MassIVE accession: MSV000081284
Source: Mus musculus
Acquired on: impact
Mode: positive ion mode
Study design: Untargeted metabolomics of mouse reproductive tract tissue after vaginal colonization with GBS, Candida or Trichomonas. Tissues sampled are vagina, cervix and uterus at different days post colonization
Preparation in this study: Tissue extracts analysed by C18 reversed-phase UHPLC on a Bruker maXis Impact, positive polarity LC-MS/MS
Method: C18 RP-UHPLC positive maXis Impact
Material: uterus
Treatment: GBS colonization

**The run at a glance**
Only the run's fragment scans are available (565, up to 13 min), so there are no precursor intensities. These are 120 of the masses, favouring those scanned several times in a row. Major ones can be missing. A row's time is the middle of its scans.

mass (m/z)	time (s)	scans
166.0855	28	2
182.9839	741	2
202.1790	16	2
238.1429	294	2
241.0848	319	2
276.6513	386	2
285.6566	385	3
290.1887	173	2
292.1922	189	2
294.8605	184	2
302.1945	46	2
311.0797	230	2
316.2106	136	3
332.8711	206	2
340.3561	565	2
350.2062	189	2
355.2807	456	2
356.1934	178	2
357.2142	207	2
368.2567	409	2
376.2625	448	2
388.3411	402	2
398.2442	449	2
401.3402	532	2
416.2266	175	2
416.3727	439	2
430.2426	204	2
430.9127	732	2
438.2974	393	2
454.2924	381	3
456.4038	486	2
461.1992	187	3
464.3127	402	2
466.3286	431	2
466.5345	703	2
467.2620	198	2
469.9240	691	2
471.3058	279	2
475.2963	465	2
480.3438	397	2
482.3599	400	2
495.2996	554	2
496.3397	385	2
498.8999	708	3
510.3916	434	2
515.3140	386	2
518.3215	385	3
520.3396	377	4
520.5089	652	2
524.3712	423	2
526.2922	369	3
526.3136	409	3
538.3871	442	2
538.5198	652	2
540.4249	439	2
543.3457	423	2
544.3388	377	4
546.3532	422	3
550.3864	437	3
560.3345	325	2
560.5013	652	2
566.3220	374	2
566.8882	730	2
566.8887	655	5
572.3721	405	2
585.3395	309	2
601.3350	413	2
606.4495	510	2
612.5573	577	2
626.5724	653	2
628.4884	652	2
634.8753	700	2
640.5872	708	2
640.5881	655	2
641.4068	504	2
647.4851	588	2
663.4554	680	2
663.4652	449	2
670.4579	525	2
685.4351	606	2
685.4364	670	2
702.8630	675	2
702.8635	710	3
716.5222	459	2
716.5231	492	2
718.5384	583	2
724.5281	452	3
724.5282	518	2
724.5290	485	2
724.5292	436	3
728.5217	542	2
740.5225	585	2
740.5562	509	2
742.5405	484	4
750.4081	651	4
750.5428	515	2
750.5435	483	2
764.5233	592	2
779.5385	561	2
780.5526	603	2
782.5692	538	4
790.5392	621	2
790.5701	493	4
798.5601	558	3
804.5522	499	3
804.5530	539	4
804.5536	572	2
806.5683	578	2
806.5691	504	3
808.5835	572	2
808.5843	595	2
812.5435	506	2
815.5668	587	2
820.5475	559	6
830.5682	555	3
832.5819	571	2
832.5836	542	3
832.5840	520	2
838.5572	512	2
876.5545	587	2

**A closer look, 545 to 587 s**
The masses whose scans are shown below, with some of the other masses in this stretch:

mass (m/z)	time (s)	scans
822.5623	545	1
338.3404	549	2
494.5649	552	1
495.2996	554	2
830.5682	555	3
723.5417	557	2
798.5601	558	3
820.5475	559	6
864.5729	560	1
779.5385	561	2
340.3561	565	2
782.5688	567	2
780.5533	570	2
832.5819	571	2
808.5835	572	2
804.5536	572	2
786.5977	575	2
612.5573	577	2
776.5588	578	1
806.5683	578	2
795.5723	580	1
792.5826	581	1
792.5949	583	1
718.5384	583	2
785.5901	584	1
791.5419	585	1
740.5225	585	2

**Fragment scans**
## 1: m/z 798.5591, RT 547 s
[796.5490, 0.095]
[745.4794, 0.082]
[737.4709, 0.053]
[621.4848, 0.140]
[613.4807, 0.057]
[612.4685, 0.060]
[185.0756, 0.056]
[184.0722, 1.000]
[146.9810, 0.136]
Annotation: Lipid PC 36:4;O (C44H80NO9P, [M+H]+); chains and positions are not fixed.

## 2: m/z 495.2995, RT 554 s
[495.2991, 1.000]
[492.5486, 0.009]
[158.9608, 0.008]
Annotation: Composition C29H45NaO3P+; not identified further. Another ion of the same compound would help confirm this.

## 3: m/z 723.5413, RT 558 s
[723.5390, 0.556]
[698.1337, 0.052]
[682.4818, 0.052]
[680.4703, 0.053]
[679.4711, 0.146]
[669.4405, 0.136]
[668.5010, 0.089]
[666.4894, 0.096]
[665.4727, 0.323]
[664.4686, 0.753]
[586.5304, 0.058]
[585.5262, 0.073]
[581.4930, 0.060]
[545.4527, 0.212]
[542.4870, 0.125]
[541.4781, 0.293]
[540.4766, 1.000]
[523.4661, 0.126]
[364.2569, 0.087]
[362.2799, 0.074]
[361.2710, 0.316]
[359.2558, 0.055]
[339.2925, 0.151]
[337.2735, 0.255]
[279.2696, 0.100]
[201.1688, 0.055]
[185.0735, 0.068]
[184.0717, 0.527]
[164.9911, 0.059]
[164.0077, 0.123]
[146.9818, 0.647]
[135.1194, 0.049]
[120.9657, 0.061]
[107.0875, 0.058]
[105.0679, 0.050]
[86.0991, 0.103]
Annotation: Ion C39H77N2NaO6P+, likely [M+Na]+ of C39H77N2O6P; structure open. Class: Sphingolipids.
Annotated peaks:
- 723.5390 C39H77N2NaO6P+ (precursor)
- 664.4686 C36H68NNaO6P+ loss of C3H9N
- 586.5304 C35H73NO3P+
- 164.0077 C2H8NNaO4P+
- 146.9818 C2H5NaO4P+

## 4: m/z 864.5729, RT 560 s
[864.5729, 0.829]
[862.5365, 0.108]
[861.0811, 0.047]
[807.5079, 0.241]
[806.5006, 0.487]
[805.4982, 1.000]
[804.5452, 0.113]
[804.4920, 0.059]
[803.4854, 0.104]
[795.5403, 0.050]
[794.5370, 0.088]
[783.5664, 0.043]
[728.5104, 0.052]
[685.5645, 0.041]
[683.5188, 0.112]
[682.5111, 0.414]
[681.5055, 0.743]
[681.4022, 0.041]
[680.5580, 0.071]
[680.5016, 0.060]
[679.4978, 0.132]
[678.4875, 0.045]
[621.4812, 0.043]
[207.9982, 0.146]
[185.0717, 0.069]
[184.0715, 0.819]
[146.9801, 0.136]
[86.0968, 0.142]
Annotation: A weak lead: PC 38:4;O2, C46H84NO10P, [M+Na]+.
Annotated peaks:
- 864.5729 C46H84NNaO10P+ (precursor)
- 807.5079 C43H77NaO10P+ loss of C3H7N
- 805.4982 C43H75NaO10P+ loss of C3H9N
- 804.5452 C44H80NNaO8P+ loss of C2H4O2
- 207.9982 C3H8NNaO6P+
- 146.9801 C3HNO6+•
- 86.0968 C5H12N+

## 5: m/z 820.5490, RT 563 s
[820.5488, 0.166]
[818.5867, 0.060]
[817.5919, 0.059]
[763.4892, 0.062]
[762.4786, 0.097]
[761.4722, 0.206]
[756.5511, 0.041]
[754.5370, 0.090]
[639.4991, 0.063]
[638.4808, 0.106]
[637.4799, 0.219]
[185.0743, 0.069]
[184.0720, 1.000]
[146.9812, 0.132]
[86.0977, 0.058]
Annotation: This mass peaks at the same time as that of scan 1, and the two masses fit one molecule, C44H80NO9P, as [M+H]+ there and [M+Na]+ here. So this ion is probably C44H80NNaO9P+.
Annotated peaks:
- 820.5488 C44H80NNaO9P+ (precursor)
- 761.4722 C41H71NaO9P+ loss of C3H9N
- 146.9812 C2H5NaO4P+

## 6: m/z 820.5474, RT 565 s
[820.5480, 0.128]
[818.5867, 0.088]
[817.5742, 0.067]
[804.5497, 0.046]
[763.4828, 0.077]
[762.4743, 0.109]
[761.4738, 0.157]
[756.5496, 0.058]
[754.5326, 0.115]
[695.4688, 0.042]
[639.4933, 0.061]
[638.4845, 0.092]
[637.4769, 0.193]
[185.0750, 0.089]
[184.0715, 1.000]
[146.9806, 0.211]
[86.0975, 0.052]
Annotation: This mass peaks at the same time as that of scan 1, and together they fit one molecule, C44H80NO9P, as [M+H]+ there and [M+Na]+ here. That would make the ion C44H80NNaO9P+.
Annotated peaks:
- 820.5480 C44H80NNaO9P+ (precursor)
- 763.4828 C41H73NaO9P+ loss of C3H7N
- 762.4743 C41H72NaO9P+•
- 761.4738 C41H71NaO9P+ loss of C3H9N
- 146.9806 C2H5NaO4P+

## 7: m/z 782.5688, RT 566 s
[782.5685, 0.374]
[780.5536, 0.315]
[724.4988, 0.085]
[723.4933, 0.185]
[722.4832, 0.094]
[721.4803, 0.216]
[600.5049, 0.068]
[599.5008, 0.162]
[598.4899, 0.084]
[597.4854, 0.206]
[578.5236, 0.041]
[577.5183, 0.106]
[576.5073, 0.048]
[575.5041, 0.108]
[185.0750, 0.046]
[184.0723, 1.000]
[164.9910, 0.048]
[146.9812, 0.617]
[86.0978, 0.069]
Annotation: Best ion formula, uncertain: C42H82NNaO8P+. Class: Glycerophospholipids.
Annotated peaks:
- 782.5685 C42H82NNaO8P+ (precursor)
- 723.4933 C39H73NaO8P+ loss of C3H9N
- 575.5041 C37H67O4+
- 164.9910 C2H7NaO5P+
- 146.9812 C2H5NaO4P+

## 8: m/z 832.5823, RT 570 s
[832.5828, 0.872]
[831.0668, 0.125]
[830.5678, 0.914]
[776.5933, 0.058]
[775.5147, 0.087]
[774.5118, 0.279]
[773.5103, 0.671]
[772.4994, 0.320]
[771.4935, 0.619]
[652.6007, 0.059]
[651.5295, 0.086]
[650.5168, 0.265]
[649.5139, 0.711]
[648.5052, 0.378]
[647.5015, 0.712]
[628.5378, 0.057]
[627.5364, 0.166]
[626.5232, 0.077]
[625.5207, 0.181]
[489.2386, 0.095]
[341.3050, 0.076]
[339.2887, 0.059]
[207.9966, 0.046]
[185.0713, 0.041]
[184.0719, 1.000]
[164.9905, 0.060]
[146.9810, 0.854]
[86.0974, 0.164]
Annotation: Composition C46H84NNaO8P+; not identified further. Class: Glycerophospholipids. Another ion of the same compound would help confirm this.
Annotated peaks:
- 832.5828 C46H84NNaO8P+ (precursor)
- 773.5103 C43H75NaO8P+ loss of C3H9N
- 648.5052 C37H72NNaO4P+
- 489.2386 C25H39NaO6P+
- 341.3050 C21H41O3+
- 339.2887 C21H39O3+
- 207.9966 C3H8NNaO6P+
- 146.9810 C2H5NaO4P+

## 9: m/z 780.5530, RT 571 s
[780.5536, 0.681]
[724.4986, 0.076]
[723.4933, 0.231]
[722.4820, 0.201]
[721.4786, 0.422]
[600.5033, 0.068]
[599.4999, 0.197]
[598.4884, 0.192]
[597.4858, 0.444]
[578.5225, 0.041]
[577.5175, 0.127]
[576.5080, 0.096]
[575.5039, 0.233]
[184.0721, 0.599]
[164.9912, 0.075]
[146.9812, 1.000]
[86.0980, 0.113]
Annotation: Ion C42H80NNaO8P+, likely [M+Na]+ of C42H80NO8P; structure open. Class: Glycerophospholipids.
Annotated peaks:
- 780.5536 C42H80NNaO8P+ (precursor)
- 723.4933 C39H73NaO8P+ loss of C3H7N
- 721.4786 C39H71NaO8P+ loss of C3H9N
- 575.5039 C37H67O4+
- 164.9912 C2H7NaO5P+
- 146.9812 C2H5NaO4P+

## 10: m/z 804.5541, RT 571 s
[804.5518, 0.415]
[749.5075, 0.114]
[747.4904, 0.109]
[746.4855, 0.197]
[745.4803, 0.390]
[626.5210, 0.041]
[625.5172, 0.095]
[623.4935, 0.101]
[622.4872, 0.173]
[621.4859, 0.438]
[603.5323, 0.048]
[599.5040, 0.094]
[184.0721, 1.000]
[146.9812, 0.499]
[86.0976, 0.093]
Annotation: Composition C44H80NNaO8P+; not identified further. Class: Glycerophospholipids.
Annotated peaks:
- 804.5518 C44H80NNaO8P+ (precursor)
- 747.4904 C41H73NaO8P+ loss of C3H7N
- 746.4855 C41H72NaO8P+•
- 745.4803 C41H71NaO8P+ loss of C3H9N
- 599.5040 C39H67O4+
- 146.9812 C2H5NaO4P+

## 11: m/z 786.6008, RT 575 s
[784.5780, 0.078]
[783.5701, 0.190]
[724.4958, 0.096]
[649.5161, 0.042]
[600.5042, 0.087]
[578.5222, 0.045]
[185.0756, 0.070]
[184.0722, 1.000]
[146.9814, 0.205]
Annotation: Composition C44H85NO8P+; not identified further.
Annotated peaks:
- 578.5222 C33H73NO4P+

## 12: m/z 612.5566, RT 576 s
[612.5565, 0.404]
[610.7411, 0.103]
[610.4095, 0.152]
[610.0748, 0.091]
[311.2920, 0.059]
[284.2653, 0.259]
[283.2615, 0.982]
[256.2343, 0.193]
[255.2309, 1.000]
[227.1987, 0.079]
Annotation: Ranked ion formulas (unconfirmed): C37H74NO5+ 0.82. Assuming C37H74NO5+: fragments: 311.2920 C20H39O2+, 283.2615 C18H35O2+, 255.2309 C16H31O2+, 227.1987 C14H27O2+. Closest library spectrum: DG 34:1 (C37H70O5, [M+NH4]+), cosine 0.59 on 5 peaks; too weak to name it.

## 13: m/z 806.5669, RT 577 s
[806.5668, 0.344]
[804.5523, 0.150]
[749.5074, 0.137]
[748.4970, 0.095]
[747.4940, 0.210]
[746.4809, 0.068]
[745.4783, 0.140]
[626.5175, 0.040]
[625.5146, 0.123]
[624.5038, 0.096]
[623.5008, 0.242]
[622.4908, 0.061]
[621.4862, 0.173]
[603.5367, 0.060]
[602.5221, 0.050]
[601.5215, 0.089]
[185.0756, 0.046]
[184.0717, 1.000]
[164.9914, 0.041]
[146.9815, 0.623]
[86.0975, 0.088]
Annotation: Ion C46H81NO8P+, likely [M+H]+ of C46H80NO8P; structure open. Class: Glycerophospholipids.
Annotated peaks:
- 806.5668 C46H81NO8P+ (precursor)
- 749.5074 C43H74O8P+ loss of C3H7N
- 747.4940 C43H72O8P+ loss of C3H9N
- 602.5221 C35H73NO4P+

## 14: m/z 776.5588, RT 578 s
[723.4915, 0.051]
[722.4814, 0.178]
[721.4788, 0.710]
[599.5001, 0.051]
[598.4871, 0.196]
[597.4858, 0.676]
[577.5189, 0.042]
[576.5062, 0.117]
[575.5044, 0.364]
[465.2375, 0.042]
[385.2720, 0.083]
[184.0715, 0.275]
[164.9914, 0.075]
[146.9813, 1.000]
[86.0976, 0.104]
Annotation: Best ion formula, uncertain: C45H79NO7P+. Some main peaks are unassigned, so the spectrum may be mixed.

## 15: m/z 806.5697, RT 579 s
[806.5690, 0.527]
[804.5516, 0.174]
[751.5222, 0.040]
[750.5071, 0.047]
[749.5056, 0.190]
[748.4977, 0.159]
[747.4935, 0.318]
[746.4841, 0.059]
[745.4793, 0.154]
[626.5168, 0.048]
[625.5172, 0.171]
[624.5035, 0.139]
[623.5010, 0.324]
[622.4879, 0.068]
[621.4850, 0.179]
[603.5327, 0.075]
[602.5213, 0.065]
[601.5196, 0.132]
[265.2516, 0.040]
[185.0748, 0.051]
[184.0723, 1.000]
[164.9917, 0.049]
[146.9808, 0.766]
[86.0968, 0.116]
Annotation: Ion C46H81NO8P+, likely [M+H]+ of C46H80NO8P; structure open. Class: Glycerophospholipids.
Annotated peaks:
- 806.5690 C46H81NO8P+ (precursor)
- 751.5222 C43H76O8P+ loss of C3H5N
- 749.5056 C43H74O8P+ loss of C3H7N
- 747.4935 C43H72O8P+ loss of C3H9N
- 603.5327 C39H71O4+
- 601.5196 C39H69O4+
- 265.2516 C18H33O+
- 86.0968 C5H12N+

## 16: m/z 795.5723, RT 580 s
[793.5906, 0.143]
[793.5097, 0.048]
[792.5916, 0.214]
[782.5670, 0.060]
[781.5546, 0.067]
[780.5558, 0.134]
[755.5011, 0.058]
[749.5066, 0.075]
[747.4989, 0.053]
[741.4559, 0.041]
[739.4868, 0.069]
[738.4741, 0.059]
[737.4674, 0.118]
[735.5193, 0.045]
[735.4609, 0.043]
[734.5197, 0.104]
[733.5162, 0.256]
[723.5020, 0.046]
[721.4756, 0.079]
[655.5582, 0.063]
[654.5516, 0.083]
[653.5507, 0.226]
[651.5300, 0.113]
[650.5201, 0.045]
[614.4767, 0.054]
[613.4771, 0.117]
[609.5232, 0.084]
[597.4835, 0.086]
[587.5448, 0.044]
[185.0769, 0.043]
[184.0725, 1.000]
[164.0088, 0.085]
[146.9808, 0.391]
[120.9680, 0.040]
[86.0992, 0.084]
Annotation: Best ion formula, uncertain: C45H81NO8P+. What was isolated is the M+1 isotope of that ion.

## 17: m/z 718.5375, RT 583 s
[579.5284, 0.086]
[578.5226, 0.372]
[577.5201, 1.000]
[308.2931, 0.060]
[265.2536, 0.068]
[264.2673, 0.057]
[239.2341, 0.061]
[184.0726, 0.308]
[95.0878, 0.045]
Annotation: Composition C39H77NO8P+; not identified further. Class: Glycerophospholipids.
Annotated peaks:
- 577.5201 C37H69O4+
- 308.2931 C20H38NO+
- 265.2536 C18H33O+
- 264.2673 C18H34N+

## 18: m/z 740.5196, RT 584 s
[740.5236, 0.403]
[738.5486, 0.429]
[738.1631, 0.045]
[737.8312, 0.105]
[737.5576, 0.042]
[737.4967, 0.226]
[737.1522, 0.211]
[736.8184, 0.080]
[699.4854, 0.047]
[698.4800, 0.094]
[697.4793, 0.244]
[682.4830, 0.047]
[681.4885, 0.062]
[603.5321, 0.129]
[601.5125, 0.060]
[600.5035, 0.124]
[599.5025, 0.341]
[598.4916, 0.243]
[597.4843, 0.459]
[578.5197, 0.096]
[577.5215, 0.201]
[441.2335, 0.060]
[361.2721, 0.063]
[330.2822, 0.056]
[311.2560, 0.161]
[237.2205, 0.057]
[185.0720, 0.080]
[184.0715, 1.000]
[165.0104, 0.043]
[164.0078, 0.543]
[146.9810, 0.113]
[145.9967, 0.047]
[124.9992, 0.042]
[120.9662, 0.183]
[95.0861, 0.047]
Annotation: Best ion formula, uncertain: C39H76NNaO8P+. Class: Glycerophospholipids. This scan alone may not settle the call.
Annotated peaks:
- 740.5236 C39H76NNaO8P+ (precursor)
- 697.4793 C37H71NaO8P+ loss of C2H5N
- 603.5321 C37H72NaO4+
- 601.5125 C37H70NaO4+
- 237.2205 C16H29O+
- 164.0078 C2H8NNaO4P+
- 146.9810 C2H5NaO4P+
- 145.9967 C2H6NNaO3P+
- 95.0861 C7H11+

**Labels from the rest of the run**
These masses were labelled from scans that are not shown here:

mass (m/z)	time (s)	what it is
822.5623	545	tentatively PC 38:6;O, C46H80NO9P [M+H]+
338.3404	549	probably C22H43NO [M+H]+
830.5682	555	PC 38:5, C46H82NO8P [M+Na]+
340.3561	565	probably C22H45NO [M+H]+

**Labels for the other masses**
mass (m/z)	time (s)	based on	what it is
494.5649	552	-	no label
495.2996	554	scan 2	probably C29H45NaO3P+
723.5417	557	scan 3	probably C39H77N2O6P [M+Na]+
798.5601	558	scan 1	PC 36:4;O, C44H80NO9P [M+H]+
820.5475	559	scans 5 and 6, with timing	probably [M+Na]+ of the molecule that gives 798.5601 (PC 36:4;O)
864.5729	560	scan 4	tentatively PC 38:4;O2, C46H84NO10P [M+Na]+
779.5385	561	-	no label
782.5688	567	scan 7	tentatively C42H82NNaO8P+
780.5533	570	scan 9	probably C42H80NO8P [M+Na]+
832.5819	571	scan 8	probably C46H84NNaO8P+
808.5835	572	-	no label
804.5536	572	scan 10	C44H80NNaO8P+
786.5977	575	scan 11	C44H85NO8P+
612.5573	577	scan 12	no label
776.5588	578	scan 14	tentatively C45H79NO7P+ (the spectrum may be mixed)
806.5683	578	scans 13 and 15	probably C46H80NO8P [M+H]+
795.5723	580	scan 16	perhaps an isotope peak of C45H81NO8P+
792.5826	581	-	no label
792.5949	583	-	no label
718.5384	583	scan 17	C39H77NO8P+
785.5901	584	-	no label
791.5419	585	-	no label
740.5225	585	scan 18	tentatively C39H76NNaO8P+

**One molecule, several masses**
- At 558 s, 2 masses probably come from one molecule, PC 36:4;O (C44H80NO9P): 798.5601 [M+H]+ and 820.5475 [M+Na]+.